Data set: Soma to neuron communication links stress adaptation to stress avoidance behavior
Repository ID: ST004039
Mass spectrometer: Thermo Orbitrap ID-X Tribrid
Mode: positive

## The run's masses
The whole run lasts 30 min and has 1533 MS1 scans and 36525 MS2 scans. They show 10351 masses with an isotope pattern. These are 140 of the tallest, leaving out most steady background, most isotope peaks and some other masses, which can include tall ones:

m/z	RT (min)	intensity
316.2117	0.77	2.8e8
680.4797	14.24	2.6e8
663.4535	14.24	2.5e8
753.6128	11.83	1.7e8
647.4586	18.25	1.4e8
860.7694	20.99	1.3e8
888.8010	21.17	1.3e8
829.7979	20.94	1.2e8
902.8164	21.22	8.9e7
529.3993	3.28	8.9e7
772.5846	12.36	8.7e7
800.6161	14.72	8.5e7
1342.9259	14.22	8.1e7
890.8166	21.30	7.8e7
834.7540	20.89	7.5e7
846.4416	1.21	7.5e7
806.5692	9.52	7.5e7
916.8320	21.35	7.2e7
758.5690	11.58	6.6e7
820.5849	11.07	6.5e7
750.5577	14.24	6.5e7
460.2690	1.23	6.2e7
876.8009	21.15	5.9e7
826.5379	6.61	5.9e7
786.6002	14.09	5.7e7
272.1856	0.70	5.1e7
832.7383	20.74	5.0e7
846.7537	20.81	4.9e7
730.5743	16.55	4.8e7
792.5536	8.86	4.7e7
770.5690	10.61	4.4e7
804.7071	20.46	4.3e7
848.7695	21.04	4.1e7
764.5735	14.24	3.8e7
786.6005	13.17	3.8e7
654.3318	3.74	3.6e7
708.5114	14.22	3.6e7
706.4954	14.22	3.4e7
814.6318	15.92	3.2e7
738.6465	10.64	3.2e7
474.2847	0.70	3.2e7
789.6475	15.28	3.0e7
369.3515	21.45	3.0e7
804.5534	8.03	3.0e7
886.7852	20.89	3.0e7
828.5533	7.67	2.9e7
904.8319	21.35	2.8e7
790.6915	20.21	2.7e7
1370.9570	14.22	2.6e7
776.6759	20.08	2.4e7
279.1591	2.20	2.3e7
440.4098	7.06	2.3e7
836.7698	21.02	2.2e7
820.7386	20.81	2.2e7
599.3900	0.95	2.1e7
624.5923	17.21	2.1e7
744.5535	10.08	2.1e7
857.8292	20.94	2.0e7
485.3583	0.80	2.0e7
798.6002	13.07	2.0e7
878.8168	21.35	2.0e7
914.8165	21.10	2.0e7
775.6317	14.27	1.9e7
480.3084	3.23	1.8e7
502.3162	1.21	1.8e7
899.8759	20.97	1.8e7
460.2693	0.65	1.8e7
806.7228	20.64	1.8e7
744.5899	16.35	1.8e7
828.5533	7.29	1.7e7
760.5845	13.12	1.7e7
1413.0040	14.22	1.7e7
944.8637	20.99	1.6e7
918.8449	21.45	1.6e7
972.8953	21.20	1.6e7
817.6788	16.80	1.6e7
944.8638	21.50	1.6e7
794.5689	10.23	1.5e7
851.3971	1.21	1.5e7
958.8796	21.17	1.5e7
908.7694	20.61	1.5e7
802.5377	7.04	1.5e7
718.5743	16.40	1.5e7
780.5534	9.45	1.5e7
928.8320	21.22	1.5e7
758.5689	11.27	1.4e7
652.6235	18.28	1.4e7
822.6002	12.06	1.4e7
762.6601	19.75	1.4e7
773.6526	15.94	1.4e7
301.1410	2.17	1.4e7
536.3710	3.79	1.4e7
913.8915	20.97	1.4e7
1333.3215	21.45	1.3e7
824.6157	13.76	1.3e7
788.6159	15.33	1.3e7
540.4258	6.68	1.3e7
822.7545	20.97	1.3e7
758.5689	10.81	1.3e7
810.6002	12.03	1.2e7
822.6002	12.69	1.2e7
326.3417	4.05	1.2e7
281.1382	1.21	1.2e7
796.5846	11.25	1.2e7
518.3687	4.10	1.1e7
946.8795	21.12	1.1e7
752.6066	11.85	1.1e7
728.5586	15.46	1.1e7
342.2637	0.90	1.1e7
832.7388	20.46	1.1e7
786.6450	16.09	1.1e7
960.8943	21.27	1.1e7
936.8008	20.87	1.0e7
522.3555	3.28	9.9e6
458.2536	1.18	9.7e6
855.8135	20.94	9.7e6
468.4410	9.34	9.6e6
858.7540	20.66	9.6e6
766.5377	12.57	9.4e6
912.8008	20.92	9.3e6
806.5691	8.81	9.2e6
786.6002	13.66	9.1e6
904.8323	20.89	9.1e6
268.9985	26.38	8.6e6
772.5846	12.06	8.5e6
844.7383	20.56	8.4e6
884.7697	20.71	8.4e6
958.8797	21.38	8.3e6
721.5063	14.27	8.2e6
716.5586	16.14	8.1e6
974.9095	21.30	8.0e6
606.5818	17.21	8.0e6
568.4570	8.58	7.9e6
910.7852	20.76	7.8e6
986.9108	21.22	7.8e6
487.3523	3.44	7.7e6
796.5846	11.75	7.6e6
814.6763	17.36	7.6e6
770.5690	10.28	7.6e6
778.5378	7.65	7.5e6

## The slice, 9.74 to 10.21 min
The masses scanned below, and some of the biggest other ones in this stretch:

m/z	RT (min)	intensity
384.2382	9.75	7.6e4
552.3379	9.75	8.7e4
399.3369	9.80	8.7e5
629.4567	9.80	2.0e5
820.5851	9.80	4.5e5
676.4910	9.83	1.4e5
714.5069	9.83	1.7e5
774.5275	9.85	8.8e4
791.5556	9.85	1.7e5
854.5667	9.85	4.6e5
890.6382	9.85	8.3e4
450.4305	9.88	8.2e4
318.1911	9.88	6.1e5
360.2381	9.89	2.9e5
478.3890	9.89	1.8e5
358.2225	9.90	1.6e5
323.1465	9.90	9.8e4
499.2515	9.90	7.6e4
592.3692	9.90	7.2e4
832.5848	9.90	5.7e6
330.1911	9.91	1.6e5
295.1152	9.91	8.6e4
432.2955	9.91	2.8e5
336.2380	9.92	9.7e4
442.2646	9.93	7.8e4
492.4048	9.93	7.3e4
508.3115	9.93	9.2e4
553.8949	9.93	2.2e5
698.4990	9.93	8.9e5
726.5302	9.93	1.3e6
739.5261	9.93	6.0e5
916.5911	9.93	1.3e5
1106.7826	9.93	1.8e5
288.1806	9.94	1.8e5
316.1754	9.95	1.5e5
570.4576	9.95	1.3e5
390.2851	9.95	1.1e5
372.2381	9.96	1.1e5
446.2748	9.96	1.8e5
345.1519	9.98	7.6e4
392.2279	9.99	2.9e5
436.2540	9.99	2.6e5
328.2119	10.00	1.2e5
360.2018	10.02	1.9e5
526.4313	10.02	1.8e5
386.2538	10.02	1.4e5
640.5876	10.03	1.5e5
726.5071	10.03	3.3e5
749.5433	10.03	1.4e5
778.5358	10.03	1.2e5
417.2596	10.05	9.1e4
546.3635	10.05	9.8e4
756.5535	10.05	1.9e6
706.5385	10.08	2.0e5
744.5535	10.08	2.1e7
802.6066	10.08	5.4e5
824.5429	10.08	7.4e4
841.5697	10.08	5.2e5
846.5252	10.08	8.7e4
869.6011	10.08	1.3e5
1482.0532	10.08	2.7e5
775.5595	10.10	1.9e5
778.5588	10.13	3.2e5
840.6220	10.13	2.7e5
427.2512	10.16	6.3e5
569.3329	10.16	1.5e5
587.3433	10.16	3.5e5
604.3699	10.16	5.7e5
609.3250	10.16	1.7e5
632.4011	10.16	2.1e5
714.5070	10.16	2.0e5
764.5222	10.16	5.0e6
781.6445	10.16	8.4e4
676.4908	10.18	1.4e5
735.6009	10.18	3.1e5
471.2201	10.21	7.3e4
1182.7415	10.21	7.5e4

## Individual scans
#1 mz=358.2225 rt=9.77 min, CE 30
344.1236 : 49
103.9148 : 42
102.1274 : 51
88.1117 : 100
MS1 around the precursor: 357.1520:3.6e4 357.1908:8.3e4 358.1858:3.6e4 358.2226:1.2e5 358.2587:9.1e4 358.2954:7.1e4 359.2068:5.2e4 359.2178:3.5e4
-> Ion formula probably C18H32NO6+. Another ion of the same compound would help confirm this. The spectrum may be mixed.
Annotated peaks:
- 88.1117 C5H14N+
- 102.1274 C6H16N+

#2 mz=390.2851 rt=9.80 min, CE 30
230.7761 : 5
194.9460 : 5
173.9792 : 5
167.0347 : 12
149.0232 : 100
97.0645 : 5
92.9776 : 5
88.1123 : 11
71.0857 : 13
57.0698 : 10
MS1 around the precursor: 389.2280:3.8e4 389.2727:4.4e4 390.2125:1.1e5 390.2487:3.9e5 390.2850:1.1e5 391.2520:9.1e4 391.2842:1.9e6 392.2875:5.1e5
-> Ion formula probably C20H40NO6+. Another ion of the same compound would help confirm this. The spectrum may be mixed.
Annotated peaks:
- 57.0698 C4H9+
- 71.0857 C5H11+
- 88.1123 C5H14N+
- 97.0645 C6H9O+
- 149.0232 C8H5O3+

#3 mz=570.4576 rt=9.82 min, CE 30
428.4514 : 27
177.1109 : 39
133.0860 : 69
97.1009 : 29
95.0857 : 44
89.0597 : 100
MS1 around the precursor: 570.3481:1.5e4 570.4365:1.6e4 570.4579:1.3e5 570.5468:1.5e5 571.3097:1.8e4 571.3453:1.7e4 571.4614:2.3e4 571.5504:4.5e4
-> Ion C29H64NO9+, likely [M+NH4]+ of C29H60O9; structure open. Class: Organooxygen compounds. The spectrum may be mixed.
Annotated peaks:
- 89.0597 C4H9O2+
- 95.0857 C7H11+
- 97.1009 C7H13+
- 133.0860 C6H13O3+
- 177.1109 C8H17O4+

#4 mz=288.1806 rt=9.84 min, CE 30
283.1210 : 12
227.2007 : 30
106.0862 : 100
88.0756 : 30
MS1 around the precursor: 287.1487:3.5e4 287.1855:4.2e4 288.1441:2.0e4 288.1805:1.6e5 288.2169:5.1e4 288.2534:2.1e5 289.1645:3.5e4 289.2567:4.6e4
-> Ion formula probably C14H26NO5+. This scan alone may not settle the call. The spectrum may be mixed.
Annotated peaks:
- 88.0756 C4H10NO+
- 106.0862 C4H12NO2+

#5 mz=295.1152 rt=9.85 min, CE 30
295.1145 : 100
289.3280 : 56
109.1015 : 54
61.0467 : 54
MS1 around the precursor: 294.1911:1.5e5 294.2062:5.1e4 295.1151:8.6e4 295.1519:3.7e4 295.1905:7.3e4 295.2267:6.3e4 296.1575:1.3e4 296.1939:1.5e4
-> Ion formula C13H20NaO6+; adduct and structure open. Another ion of the same compound would help confirm this. The spectrum may be mixed.

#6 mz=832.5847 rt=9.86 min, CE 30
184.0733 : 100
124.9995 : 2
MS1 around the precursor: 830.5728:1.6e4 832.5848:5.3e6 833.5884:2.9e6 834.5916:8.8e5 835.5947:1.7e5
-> Ion C48H83NO8P+, likely [M+H]+ of C48H82NO8P; structure open. Class: Glycerophospholipids.
Annotated peaks:
- 184.0733 C5H15NO4P+

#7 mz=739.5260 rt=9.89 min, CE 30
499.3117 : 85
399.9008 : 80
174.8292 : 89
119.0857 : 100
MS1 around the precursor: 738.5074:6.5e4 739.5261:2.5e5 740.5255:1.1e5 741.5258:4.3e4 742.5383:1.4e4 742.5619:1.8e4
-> Ion formula probably C44H71N2O7+. Another ion of the same compound would help confirm this.

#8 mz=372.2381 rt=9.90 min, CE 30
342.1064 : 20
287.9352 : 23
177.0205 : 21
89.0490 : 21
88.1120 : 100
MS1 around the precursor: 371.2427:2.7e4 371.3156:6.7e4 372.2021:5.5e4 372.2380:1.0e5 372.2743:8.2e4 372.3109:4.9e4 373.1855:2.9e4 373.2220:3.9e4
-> By mass alone: 88.1120 C5H14N+. The spectrum may be mixed.

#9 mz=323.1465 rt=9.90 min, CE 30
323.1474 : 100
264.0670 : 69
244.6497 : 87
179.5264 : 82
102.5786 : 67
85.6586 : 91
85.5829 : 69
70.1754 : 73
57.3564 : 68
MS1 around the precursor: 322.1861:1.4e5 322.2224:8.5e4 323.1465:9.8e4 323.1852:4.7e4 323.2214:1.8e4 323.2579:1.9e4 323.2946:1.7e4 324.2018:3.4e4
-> Ion formula C15H24NaO6+; adduct and structure open. Another ion of the same compound would help confirm this. Some main peaks are unassigned, so the spectrum may be mixed. The spectrum may be mixed.

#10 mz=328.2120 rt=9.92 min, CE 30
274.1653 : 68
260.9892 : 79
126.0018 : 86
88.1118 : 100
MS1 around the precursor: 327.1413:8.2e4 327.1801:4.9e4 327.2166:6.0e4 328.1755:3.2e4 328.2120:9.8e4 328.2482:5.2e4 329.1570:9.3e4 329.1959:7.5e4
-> Ion formula probably C17H30NO5+. Another ion of the same compound would help confirm this. The spectrum may be mixed.
Annotated peaks:
- 88.1118 C5H14N+
- 274.1653 C13H24NO5+ (loss of C4H6)

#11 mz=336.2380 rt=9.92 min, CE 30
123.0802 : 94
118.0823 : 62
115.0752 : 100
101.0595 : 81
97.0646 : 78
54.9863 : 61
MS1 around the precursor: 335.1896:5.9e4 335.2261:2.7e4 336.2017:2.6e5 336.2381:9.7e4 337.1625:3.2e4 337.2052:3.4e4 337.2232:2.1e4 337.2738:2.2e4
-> Ion formula probably C16H34NO6+. The spectrum may be mixed.
Annotated peaks:
- 97.0646 C6H9O+
- 101.0595 C5H9O2+
- 115.0752 C6H11O2+
- 123.0802 C8H11O+

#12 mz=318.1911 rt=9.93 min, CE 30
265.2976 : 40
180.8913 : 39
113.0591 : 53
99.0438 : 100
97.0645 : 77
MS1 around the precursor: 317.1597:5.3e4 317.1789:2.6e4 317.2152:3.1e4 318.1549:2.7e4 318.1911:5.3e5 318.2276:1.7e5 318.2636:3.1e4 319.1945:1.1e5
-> Ion formula probably C15H28NO6+.
Annotated peaks:
- 97.0645 C6H9O+
- 99.0438 C5H7O2+
- 113.0591 C6H9O2+

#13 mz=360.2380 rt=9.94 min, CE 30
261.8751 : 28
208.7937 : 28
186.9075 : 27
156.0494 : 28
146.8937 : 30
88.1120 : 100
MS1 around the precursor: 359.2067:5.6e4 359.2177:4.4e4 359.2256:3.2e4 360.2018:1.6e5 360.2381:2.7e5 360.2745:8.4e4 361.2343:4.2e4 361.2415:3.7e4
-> Ion formula probably C18H34NO6+. This scan alone may not settle the call. The spectrum may be mixed.
Annotated peaks:
- 88.1120 C5H14N+
- 156.0494 C3H10NO6+

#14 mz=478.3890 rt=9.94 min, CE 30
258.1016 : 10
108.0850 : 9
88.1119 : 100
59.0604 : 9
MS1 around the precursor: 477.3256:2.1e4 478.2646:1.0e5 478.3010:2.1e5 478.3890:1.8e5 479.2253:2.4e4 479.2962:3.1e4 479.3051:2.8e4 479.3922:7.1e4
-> Ion formula probably C29H52NO4+. Class: Steroids and steroid derivatives. The spectrum may be mixed.
Annotated peaks:
- 88.1119 C5H14N+

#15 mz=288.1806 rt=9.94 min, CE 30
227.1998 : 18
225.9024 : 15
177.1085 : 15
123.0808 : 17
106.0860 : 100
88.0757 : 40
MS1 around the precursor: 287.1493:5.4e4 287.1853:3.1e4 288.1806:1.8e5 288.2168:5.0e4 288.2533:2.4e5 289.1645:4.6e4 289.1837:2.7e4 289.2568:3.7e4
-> Ion formula C14H26NO5+; adduct and structure open. This scan alone may not settle the call. The spectrum may be mixed.
Annotated peaks:
- 88.0757 C4H10NO+
- 106.0860 C4H12NO2+
- 123.0808 C8H11O+

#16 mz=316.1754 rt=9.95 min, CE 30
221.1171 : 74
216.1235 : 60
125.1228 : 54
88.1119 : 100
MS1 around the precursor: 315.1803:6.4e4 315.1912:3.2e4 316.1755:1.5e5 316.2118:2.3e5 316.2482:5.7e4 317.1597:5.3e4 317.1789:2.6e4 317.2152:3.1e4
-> Ion formula probably C15H26NO6+. The spectrum may be mixed.
Candidates for C15H25NO6 [M+H]+, with the chance of each:
- CC(C)(C)OC(=O)NC(C(=O)O)C1CCC2(CC1)OCCO2, p=0.18
- other, p=0.82
Annotated peaks:
- 88.1119 C5H14N+
- 216.1235 C10H18NO4+
- 221.1171 C13H17O3+

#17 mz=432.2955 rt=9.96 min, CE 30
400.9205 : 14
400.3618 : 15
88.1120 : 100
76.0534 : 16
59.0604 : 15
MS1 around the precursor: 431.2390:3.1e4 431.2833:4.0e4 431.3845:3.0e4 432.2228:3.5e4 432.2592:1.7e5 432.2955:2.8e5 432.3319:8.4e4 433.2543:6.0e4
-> By mass alone: 88.1120 C5H14N+, 59.0604 C2H7N2+. The spectrum may be mixed.

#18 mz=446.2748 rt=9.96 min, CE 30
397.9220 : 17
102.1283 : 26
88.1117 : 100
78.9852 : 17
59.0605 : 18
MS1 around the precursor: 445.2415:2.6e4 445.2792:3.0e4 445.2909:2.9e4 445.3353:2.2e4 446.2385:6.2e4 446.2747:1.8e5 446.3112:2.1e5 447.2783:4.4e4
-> By mass alone: 88.1117 C5H14N+, 59.0605 C2H7N2+. The spectrum may be mixed.

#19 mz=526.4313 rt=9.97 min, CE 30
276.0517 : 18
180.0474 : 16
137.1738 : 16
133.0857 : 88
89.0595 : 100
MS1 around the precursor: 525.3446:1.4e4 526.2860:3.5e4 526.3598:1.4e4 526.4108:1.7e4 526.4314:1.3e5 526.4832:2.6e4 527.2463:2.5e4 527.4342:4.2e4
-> Ion C27H60NO8+, likely [M+NH4]+ of C27H56O8; structure open. This scan alone may not settle the call.
Candidates for C27H56O8 [M+NH4]+, with the chance of each:
- CCCCCCCCCCCCCOCCOCCOCCOCCOCCOCCOCCO, p=0.21
- CCCCCCCCCCCC(C)OCCOCCOCCOCCOCCOCCOCCO (in silico), p=0.05
- other, p=0.74

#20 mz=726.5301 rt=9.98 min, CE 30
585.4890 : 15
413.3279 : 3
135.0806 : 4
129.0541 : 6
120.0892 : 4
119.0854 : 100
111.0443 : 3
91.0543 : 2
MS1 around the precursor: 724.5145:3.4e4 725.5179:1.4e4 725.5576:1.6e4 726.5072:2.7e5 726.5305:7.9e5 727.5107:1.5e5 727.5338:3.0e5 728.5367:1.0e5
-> Formula C44H71NO7 ([M+H]+), rings plus double bonds: 10. No structure assigned.
Annotated peaks:
- 119.0854 C9H11+
- 129.0541 C6H9O3+
- 585.4890 C41H63NO+•

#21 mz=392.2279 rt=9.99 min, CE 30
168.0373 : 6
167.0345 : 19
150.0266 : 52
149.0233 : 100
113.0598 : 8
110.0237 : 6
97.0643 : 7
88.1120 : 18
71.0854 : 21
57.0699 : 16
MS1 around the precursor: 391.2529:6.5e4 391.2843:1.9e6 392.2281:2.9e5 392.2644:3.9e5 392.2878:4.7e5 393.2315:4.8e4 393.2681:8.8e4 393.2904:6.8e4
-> Ion formula probably C18H34NO8+. Another ion of the same compound would help confirm this. The spectrum may be mixed.
Annotated peaks:
- 57.0699 C4H9+
- 71.0854 C5H11+
- 88.1120 C5H14N+
- 97.0643 C6H9O+
- 110.0237 C5H4NO2+
- 113.0598 C6H9O2+
- 149.0233 C8H5O3+
- 167.0345 C8H7O4+

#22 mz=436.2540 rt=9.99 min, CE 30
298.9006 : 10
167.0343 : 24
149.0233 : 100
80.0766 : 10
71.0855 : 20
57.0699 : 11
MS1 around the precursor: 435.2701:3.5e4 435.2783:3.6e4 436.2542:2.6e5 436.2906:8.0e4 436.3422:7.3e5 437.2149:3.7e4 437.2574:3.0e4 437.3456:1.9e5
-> By mass alone: 71.0855 C5H11+, 57.0699 C4H9+. The spectrum may be mixed.

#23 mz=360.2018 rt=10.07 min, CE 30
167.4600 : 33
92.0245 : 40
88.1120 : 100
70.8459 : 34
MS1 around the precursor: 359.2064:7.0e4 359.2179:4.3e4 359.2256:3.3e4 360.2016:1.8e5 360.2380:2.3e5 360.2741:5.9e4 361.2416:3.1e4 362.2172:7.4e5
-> Ion formula probably C17H30NO7+. Another ion of the same compound would help confirm this. The spectrum may be mixed.
Annotated peaks:
- 88.1120 C5H14N+
- 92.0245 C6H4O+•

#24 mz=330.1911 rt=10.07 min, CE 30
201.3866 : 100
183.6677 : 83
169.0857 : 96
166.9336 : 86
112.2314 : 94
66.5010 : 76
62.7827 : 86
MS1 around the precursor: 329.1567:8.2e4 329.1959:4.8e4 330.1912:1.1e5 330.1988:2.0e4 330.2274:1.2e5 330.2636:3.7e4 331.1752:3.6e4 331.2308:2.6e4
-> Ion formula probably C16H28NO6+. This scan alone may not settle the call. Some main peaks are unassigned, so the spectrum may be mixed. The spectrum may be mixed.

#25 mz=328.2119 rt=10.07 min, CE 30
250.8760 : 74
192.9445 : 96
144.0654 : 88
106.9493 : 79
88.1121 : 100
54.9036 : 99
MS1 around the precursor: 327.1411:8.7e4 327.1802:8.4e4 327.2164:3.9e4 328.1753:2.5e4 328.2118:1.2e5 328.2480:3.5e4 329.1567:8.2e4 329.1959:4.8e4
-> Ion formula probably C17H30NO5+. Another ion of the same compound would help confirm this. Some main peaks are unassigned, so the spectrum may be mixed.

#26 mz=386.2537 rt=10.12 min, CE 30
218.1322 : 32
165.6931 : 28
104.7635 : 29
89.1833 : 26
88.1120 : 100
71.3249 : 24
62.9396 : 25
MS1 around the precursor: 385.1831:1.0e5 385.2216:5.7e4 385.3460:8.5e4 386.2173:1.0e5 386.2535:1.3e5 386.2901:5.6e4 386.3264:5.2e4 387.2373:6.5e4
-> Ion formula probably C20H36NO6+. This scan alone may not settle the call. Some main peaks are unassigned, so the spectrum may be mixed. The spectrum may be mixed.

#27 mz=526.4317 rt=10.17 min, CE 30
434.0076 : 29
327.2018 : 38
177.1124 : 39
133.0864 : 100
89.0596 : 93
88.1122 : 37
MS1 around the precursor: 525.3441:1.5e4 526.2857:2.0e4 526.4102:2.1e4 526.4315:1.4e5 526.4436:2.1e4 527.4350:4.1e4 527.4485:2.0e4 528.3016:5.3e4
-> Ion formula C27H60NO8+; adduct and structure open. Class: Organooxygen compounds.
Annotated peaks:
- 327.2018 C14H31O8+

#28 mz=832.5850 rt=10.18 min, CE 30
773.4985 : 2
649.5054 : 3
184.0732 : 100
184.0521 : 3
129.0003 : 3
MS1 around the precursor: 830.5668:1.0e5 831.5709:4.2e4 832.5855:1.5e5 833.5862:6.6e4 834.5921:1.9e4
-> [M+H]+ of PC 40:7, C48H82NO8P (rule-based lipid annotation). Only the total of carbons and double bonds is known.
Annotated peaks:
- 184.0732 C5H15NO4P+

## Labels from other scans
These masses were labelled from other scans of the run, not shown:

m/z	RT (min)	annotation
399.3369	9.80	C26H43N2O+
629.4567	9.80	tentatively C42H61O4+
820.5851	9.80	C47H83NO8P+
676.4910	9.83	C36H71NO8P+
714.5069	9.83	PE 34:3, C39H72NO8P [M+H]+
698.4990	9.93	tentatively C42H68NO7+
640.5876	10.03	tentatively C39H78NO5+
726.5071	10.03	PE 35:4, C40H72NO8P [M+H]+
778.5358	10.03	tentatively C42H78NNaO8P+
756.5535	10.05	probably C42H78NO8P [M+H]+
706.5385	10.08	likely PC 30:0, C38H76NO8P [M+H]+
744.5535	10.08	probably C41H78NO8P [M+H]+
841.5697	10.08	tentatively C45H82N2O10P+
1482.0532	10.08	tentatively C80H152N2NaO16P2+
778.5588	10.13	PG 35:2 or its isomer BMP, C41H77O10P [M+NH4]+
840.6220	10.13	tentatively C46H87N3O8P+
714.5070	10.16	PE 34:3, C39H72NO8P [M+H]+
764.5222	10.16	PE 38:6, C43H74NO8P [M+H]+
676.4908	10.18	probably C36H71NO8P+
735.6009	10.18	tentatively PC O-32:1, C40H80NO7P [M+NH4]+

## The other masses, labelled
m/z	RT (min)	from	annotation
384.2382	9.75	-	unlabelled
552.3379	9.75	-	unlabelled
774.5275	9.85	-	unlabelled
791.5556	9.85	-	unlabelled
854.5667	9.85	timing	probably [M+Na]+ of the molecule that gives 832.5848 (PC 40:7)
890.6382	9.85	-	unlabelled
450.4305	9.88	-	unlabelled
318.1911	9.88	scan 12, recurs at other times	tentatively C15H28NO6+ (perhaps background, or a peak's tail)
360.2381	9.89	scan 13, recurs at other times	tentatively C18H34NO6+ (the spectrum may be mixed) (perhaps background, or a peak's tail)
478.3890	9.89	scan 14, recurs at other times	tentatively C29H52NO4+ (the spectrum may be mixed) (perhaps background, or a peak's tail)
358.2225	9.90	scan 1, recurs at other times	tentatively C18H32NO6+ (the spectrum may be mixed) (perhaps background, or a peak's tail)
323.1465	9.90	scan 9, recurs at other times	probably C15H24NaO6+ (the spectrum may be mixed) (perhaps background, or a peak's tail)
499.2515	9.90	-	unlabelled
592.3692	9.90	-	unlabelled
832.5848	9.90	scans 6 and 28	PC 40:7, C48H82NO8P [M+H]+
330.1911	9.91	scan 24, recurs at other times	tentatively C16H28NO6+ (the spectrum may be mixed) (perhaps background, or a peak's tail)
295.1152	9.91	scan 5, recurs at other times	probably C13H20NaO6+ (the spectrum may be mixed) (perhaps background, or a peak's tail)
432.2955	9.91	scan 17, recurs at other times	unlabelled (perhaps background, or a peak's tail)
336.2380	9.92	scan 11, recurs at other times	tentatively C16H34NO6+ (the spectrum may be mixed) (perhaps background, or a peak's tail)
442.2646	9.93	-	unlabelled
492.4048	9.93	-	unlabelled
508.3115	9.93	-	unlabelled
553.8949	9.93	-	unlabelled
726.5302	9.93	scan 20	probably C44H71NO7 [M+H]+
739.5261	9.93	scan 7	tentatively C44H71N2O7+
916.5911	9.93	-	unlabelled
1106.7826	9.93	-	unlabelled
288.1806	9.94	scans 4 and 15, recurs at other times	tentatively C14H26NO5+ (the spectrum may be mixed) (perhaps background, or a peak's tail)
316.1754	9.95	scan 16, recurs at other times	tentatively C15H26NO6+ (the spectrum may be mixed) (perhaps background, or a peak's tail)
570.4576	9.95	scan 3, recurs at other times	probably C29H60O9 [M+NH4]+ (the spectrum may be mixed) (perhaps background, or a peak's tail)
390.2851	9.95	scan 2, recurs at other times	tentatively C20H40NO6+ (the spectrum may be mixed) (perhaps background, or a peak's tail)
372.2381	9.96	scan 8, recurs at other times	unlabelled (perhaps background, or a peak's tail)
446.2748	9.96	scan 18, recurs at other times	unlabelled (perhaps background, or a peak's tail)
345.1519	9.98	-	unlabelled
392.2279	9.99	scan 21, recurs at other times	tentatively C18H34NO8+ (the spectrum may be mixed) (perhaps background, or a peak's tail)
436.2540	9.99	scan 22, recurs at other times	unlabelled (perhaps background, or a peak's tail)
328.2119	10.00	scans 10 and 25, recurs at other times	tentatively C17H30NO5+ (the spectrum may be mixed) (perhaps background, or a peak's tail)
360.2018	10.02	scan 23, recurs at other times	tentatively C17H30NO7+ (the spectrum may be mixed) (perhaps background, or a peak's tail)
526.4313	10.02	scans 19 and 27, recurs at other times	probably C27H56O8 [M+NH4]+ (perhaps background, or a peak's tail)
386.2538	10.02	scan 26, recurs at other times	tentatively C20H36NO6+ (the spectrum may be mixed) (perhaps background, or a peak's tail)
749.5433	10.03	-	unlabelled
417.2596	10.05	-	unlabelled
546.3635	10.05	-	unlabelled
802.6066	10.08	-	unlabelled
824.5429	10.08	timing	probably [M+H]+ of the molecule that gives 841.5697 (tentatively C45H78NO10P)
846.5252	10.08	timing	probably [M+Na]+ of the molecule that gives 841.5697 (tentatively C45H78NO10P)
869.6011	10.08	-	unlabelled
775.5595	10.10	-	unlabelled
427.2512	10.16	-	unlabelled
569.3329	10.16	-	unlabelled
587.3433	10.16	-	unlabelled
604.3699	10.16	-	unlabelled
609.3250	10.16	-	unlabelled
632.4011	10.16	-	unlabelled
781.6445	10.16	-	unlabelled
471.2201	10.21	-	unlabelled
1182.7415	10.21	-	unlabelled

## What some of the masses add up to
- At 9.90 min, 2 masses probably come from one molecule, PC 40:7 (C48H82NO8P): 832.5848 [M+H]+ and 854.5667 [M+Na]+.
- At 10.08 min, 3 masses probably come from one molecule, C45H78NO10P: 841.5697 [M+NH4]+, 824.5429 [M+H]+ and 846.5252 [M+Na]+.